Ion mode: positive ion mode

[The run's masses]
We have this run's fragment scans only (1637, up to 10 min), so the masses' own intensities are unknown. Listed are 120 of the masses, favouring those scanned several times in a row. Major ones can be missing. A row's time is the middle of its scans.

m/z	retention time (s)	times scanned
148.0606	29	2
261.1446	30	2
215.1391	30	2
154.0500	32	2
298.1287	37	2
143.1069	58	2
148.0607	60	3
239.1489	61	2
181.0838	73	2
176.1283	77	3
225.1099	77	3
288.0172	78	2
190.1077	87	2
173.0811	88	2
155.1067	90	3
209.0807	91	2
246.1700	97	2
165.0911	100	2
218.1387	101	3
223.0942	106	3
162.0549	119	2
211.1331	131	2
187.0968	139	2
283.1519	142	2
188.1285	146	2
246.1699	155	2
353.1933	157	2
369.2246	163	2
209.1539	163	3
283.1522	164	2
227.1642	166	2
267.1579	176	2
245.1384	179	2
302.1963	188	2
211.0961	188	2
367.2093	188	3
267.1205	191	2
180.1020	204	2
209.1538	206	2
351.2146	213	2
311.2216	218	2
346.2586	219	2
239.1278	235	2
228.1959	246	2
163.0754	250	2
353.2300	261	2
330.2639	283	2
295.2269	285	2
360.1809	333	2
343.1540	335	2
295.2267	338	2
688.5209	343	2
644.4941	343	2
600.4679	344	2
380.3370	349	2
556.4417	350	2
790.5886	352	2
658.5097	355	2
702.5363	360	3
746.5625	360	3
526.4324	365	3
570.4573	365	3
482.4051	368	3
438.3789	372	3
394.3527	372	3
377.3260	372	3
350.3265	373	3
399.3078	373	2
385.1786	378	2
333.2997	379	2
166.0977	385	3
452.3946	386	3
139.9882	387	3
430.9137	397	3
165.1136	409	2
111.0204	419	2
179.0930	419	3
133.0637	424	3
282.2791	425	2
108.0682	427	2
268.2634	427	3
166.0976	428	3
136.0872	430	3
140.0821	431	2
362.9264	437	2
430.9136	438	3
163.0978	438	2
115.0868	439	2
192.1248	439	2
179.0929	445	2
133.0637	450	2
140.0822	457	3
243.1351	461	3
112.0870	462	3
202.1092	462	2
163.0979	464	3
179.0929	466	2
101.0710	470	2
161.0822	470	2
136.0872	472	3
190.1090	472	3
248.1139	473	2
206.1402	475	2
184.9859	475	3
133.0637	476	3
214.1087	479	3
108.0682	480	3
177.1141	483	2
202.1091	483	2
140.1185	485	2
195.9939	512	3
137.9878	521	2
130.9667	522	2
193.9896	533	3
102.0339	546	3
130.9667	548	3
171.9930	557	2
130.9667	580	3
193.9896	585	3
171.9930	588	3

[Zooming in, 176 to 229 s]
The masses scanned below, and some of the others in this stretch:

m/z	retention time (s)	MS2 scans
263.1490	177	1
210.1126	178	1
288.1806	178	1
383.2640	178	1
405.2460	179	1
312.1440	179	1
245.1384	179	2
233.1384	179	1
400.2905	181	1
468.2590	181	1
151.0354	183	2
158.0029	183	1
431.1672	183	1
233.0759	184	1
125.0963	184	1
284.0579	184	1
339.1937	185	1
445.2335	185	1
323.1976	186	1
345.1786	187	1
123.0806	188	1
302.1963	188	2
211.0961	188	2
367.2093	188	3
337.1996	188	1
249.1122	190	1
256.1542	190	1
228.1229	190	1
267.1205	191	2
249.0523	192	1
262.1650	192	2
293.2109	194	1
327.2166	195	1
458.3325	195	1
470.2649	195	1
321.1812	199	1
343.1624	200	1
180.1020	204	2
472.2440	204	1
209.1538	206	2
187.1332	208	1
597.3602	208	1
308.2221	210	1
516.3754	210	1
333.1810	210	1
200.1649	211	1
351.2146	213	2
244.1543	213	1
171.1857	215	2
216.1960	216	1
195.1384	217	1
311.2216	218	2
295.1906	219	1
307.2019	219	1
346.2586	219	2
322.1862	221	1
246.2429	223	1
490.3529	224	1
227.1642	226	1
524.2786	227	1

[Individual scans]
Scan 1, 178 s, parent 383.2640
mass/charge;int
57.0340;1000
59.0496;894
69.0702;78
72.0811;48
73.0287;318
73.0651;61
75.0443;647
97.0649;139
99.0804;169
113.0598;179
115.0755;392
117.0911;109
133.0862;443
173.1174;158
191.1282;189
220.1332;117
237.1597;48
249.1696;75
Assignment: C18H39O8+; most likely C18H38O8 as [M+H]+. No structure assigned.
Fragment ions:
249.1696 = C12H25O5+
191.1282 = C9H19O4+
173.1174 = C9H17O3+
133.0862 = C6H13O3+
117.0911 = C6H13O2+
115.0755 = C6H11O2+
113.0598 = C6H9O2+
99.0804 = C6H11O+
97.0649 = C6H9O+
75.0443 = C3H7O2+
73.0651 = C4H9O+
73.0287 = C3H5O2+
69.0702 = C5H9+
59.0496 = C3H7O+
57.0340 = C3H5O+

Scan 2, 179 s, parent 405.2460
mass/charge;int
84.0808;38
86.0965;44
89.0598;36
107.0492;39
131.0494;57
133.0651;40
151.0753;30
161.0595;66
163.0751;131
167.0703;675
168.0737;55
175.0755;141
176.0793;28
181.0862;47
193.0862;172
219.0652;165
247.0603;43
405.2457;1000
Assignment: Comes out with scan 1, and the two masses fit one molecule, C18H38O8, as [M+H]+ there and [M+Na]+ here. That would make the ion C18H38NaO8+.
Fragment ions:
405.2457 = C18H38NaO8+ precursor
193.0862 = C11H13O3+
181.0862 = C10H13O3+
175.0755 = C11H11O2+
167.0703 = C9H11O3+
163.0751 = C10H11O2+
161.0595 = C10H9O2+
151.0753 = C9H11O2+
133.0651 = C9H9O+
131.0494 = C9H7O+
107.0492 = C7H7O+
89.0598 = C4H9O2+

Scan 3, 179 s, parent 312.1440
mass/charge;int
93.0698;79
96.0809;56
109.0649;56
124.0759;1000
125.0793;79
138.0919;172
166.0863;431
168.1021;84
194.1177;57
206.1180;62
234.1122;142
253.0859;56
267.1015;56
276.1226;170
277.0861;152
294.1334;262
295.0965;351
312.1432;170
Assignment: C15H22NO6+; most likely C15H21NO6 as [M+H]+. No structure assigned.
Fragment ions:
312.1432 = C15H22NO6+ precursor
294.1334 = C15H20NO5+
276.1226 = C15H18NO4+
234.1122 = C13H16NO3+
206.1180 = C12H16NO2+
194.1177 = C11H16NO2+
168.1021 = C9H14NO2+
166.0863 = C9H12NO2+
138.0919 = C8H12NO+
124.0759 = C7H10NO+
109.0649 = C7H9O+
96.0809 = C6H10N+
93.0698 = C7H9+

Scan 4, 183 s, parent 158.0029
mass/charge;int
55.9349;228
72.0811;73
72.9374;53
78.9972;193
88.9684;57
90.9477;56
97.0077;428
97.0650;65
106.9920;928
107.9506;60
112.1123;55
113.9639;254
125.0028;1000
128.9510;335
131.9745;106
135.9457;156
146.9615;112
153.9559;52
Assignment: Formula: undetermined. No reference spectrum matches.

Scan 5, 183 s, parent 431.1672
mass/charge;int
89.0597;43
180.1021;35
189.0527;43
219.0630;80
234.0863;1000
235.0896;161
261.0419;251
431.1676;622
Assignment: Tentatively COc1cc(C(O)C(CO)Oc2c(OC)cc(CCCO)cc2OC)ccc1O (C21H28O8, [M+Na]+).
Chance of each structure for C21H28O8 [M+Na]+:
COc1cc(C(O)C(CO)Oc2c(OC)cc(CCCO)cc2OC)ccc1O, p=0.63
COc1cc(C(O)CCO)cc(Oc2c(OC)cc(CCCO)cc2OC)c1O, p=0.03
none of these, p=0.34
Fragment ions:
431.1676 = C21H28NaO8+ precursor
234.0863 = C11H15NaO4+•
219.0630 = C10H12NaO4+
189.0527 = C9H10NaO3+
89.0597 = C4H9O2+

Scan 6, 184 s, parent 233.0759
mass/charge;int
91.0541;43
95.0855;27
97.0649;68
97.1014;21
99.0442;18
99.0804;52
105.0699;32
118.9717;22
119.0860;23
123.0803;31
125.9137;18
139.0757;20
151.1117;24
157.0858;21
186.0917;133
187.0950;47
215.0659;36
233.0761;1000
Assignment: Neutral losses: H2O to 215.0659. Fragments with one fitting formula: 119.0860 C9H11+, 105.0699 C8H9+, 99.0442 C5H7O2+, 91.0541 C7H7+. Formula: undetermined. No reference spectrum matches.

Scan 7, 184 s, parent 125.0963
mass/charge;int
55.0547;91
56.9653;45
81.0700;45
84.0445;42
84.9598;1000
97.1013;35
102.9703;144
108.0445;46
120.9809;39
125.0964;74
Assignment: Ion formula probably C8H13O+. This scan alone may not settle the call. Much of the strong signal is not assigned to this ion.

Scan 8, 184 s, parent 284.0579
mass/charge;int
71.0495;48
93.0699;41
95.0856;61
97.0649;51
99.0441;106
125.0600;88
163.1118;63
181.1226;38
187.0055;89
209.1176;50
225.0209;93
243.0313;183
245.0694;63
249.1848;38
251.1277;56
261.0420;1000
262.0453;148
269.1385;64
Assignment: Fragments with one fitting formula: 125.0600 C7H9O2+, 99.0441 C5H7O2+, 97.0649 C6H9O+, 95.0856 C7H11+. Formula: undetermined. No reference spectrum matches.

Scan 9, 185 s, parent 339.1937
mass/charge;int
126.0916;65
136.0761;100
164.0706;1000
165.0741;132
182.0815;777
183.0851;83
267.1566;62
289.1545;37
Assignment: Fragments with one fitting formula: 136.0761 C8H10NO+, 126.0916 C7H12NO+. Formula: undetermined. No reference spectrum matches.

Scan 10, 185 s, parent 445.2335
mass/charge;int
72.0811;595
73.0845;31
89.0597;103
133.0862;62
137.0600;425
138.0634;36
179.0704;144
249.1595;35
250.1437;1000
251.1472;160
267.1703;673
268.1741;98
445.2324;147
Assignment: Tentatively JBIR-94, COc1cc(CCC(=O)NCCCCNC(=O)CCc2ccc(O)c(OC)c2)ccc1O (C24H32N2O6, [M+H]+). Likely class: Phenols.
Chance of each structure for C24H32N2O6 [M+H]+:
JBIR-94, COc1cc(CCC(=O)NCCCCNC(=O)CCc2ccc(O)c(OC)c2)ccc1O, p=0.69
none of these, p=0.31
Fragment ions:
445.2324 = C24H33N2O6+ precursor
267.1703 = C14H23N2O3+
250.1437 = C14H20NO3+
179.0704 = C10H11O3+
137.0600 = C8H9O2+
72.0811 = C4H10N+

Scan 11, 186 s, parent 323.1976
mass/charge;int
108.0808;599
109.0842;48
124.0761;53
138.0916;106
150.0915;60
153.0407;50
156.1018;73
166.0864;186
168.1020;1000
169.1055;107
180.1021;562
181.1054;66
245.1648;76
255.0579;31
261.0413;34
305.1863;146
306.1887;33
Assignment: Ion formula probably C17H27N2O4+.
Fragment ions:
305.1863 = C17H25N2O3+
245.1648 = C15H21N2O+
180.1021 = C10H14NO2+
168.1020 = C9H14NO2+
166.0864 = C9H12NO2+
156.1018 = C8H14NO2+
150.0915 = C9H12NO+
138.0916 = C8H12NO+
124.0761 = C7H10NO+
108.0808 = C7H10N+

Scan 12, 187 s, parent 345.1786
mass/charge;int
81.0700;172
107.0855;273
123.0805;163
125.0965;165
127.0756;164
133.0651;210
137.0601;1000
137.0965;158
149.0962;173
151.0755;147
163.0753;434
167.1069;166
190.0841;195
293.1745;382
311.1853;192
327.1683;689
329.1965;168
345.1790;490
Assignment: Ion formula probably C17H26N2NaO4+. This ion alone may not settle the call.
Fragment ions:
345.1790 = C17H26N2NaO4+ precursor
327.1683 = C17H24N2NaO3+
293.1745 = C17H25O4+
190.0841 = C9H13NNaO2+
167.1069 = C10H15O2+
163.0753 = C10H11O2+
151.0755 = C9H11O2+
149.0962 = C10H13O+
137.0965 = C9H13O+
137.0601 = C8H9O2+
133.0651 = C9H9O+
127.0756 = C7H11O2+
125.0965 = C8H13O+
123.0805 = C8H11O+
107.0855 = C8H11+
81.0700 = C6H9+

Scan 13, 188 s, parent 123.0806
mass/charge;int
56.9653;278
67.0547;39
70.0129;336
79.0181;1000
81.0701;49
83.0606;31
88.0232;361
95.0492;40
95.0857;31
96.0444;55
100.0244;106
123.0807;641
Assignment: C8H11O+; most likely C8H10O as [M+H]+. No structure assigned.

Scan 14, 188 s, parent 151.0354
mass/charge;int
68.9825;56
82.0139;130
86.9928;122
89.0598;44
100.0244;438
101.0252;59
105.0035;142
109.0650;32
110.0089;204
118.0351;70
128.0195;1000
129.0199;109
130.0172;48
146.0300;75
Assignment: Likely magnesium adduct ion: MgC5H7N2O2+.

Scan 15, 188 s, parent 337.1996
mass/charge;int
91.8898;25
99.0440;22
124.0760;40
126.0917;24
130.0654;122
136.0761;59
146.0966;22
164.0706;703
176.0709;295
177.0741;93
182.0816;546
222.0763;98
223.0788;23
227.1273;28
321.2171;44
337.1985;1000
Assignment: Fragments with one fitting formula: 136.0761 C8H10NO+, 130.0654 C9H8N+, 124.0760 C7H10NO+. Formula: undetermined. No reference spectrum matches.

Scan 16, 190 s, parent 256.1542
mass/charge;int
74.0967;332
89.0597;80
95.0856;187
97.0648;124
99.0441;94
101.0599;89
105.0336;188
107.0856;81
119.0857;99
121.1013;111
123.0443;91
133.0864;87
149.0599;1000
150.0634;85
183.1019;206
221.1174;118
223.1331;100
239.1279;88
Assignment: Ion formula C13H22NO4+; adduct and structure open. Likely class: Benzene and substituted derivatives.
Fragment ions:
239.1279 = C13H19O4+
221.1174 = C13H17O3+
183.1019 = C10H15O3+
133.0864 = C6H13O3+
123.0443 = C7H7O2+
121.1013 = C9H13+
119.0857 = C9H11+
107.0856 = C8H11+
105.0336 = C7H5O+
101.0599 = C5H9O2+
99.0441 = C5H7O2+
97.0648 = C6H9O+
95.0856 = C7H11+
89.0597 = C4H9O2+

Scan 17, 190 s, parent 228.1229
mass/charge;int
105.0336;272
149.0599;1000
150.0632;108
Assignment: Likely 2-(2-Hydroxyethoxy)ethyl benzoate, O=C(OCCOCCO)c1ccccc1 (C11H14O4, [M+NH4]+).
Chance of each structure for C11H14O4 [M+NH4]+:
2-(2-Hydroxyethoxy)ethyl benzoate, O=C(OCCOCCO)c1ccccc1, p=0.82
none of these, p=0.18
Fragment ions:
149.0599 = C9H9O2+ (piece *CCOC(=O)c1ccccc1)
105.0336 = C7H5O+ benzoyl

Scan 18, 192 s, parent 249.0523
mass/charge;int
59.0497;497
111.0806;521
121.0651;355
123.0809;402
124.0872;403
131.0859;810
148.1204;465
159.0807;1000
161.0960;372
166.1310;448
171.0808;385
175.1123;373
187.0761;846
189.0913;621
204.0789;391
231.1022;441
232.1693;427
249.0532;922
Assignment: Elutes with scan 17, and the two masses fit one molecule, C11H14O4, as [M+NH4]+ there and [M+K]+ here. That would make the ion C11H14KO4+.

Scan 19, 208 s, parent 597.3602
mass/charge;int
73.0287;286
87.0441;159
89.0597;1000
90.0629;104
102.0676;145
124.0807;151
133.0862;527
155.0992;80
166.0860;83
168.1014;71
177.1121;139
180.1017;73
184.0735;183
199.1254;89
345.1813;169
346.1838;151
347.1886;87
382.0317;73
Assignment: Fragments with one fitting formula: 133.0862 C6H13O3+, 89.0597 C4H9O2+, 87.0441 C4H7O2+, 73.0287 C3H5O2+. Formula: undetermined. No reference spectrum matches.

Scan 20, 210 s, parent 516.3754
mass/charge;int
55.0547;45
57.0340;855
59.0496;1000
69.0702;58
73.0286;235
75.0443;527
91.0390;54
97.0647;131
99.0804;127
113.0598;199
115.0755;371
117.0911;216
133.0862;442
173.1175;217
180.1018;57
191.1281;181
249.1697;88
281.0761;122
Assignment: C24H54NO10+; most likely C24H50O10 as [M+NH4]+. No structure assigned.
Fragment ions:
249.1697 = C12H25O5+
191.1281 = C9H19O4+
180.1018 = C10H14NO2+
173.1175 = C9H17O3+
133.0862 = C6H13O3+
117.0911 = C6H13O2+
115.0755 = C6H11O2+
113.0598 = C6H9O2+
99.0804 = C6H11O+
97.0647 = C6H9O+
91.0390 = C3H7O3+
75.0443 = C3H7O2+
73.0286 = C3H5O2+
69.0702 = C5H9+
59.0496 = C3H7O+
57.0340 = C3H5O+
55.0547 = C4H7+

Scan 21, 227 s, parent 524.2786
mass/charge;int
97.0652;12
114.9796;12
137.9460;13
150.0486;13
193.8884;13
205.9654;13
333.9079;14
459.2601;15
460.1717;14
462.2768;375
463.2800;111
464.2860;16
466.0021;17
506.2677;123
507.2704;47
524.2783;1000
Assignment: Neutral losses: H2O to 506.2677. Candidate ion formulas, none certain: C26H42N3O6S+, score 0.31. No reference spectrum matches.

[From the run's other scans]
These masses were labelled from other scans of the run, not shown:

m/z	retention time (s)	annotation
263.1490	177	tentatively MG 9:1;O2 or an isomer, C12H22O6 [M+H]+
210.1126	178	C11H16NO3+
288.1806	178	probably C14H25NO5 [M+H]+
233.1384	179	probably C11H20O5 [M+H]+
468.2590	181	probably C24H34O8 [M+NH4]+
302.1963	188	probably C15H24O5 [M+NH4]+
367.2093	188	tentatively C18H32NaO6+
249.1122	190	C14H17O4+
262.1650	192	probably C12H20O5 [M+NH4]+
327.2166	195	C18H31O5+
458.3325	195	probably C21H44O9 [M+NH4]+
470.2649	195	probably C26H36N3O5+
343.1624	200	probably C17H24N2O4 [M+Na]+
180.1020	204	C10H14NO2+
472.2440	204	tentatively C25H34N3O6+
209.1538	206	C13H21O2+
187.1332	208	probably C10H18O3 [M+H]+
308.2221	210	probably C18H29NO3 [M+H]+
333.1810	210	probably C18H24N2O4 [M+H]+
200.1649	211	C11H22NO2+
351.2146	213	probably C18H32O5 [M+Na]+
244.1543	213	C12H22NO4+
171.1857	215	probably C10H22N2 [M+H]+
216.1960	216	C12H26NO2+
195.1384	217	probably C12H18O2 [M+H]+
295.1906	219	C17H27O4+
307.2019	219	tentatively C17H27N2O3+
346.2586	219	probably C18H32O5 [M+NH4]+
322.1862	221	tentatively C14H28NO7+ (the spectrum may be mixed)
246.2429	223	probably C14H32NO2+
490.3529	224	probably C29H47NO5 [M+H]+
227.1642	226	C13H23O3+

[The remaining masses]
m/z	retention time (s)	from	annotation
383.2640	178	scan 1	probably C18H38O8 [M+H]+
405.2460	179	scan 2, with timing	probably [M+Na]+ of the molecule that gives 383.2640 (C18H38O8)
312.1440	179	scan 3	probably C15H21NO6 [M+H]+
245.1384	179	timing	probably [M+H-H2O]+ of the molecule that gives 263.1490 (tentatively MG 9:1;O2 or an isomer)
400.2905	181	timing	probably [M+NH4]+ of the molecule that gives 383.2640 (C18H38O8)
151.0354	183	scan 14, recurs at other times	probably a magnesium adduct ion (perhaps background, or a peak's tail)
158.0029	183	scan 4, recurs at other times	not assigned (perhaps background, or a peak's tail)
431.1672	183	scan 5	tentatively COc1cc(C(O)C(CO)Oc2c(OC)cc(CCCO)cc2OC)ccc1O, C21H28O8 [M+Na]+
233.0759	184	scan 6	not assigned
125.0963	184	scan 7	tentatively C8H13O+ (the spectrum may be mixed)
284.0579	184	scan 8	not assigned
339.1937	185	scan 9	not assigned
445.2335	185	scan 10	tentatively JBIR-94, C24H32N2O6 [M+H]+
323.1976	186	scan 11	tentatively C17H27N2O4+
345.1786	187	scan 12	tentatively C17H26N2NaO4+
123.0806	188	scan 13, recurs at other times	probably C8H10O [M+H]+ (perhaps background, or a peak's tail)
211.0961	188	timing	probably [M+H]+ of the molecule that gives 228.1229 (likely 2-(2-Hydroxyethoxy)ethyl benzoate), usually a lab contaminant
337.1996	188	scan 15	not assigned
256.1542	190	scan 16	C13H22NO4+
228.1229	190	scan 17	likely 2-(2-Hydroxyethoxy)ethyl benzoate, C11H14O4 [M+NH4]+, usually a lab contaminant
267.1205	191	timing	probably [M+Na]+ of the molecule that gives 262.1650 (C12H20O5)
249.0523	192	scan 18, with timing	probably [M+K]+ of the molecule that gives 228.1229 (likely 2-(2-Hydroxyethoxy)ethyl benzoate), usually a lab contaminant
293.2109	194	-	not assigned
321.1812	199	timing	probably [M+H]+ of the molecule that gives 343.1624 (C17H24N2O4)
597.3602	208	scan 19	not assigned
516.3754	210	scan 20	probably C24H50O10 [M+NH4]+
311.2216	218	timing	probably [M+H-H2O]+ of the molecule that gives 346.2586 (C18H32O5)
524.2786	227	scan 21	not assigned

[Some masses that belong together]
- At 177 s, 2 masses probably come from one molecule, tentatively MG 9:1;O2 or an isomer (C12H22O6): 263.1490 [M+H]+ and 245.1384 [M+H-H2O]+.
- At 178 s, 3 masses probably come from one molecule, C18H38O8: 383.2640 [M+H]+, 405.2460 [M+Na]+ and 400.2905 [M+NH4]+.
- At 190 s, 3 masses probably come from one molecule, likely 2-(2-Hydroxyethoxy)ethyl benzoate (C11H14O4), usually a lab contaminant: 228.1229 [M+NH4]+, 211.0961 [M+H]+ and 249.0523 [M+K]+.
- At 192 s, 2 masses probably come from one molecule, C12H20O5: 262.1650 [M+NH4]+ and 267.1205 [M+Na]+.
- At 200 s, 2 masses probably come from one molecule, C17H24N2O4: 343.1624 [M+Na]+ and 321.1812 [M+H]+.
- At 219 s, 2 masses probably come from one molecule, C18H32O5: 346.2586 [M+NH4]+ and 311.2216 [M+H-H2O]+.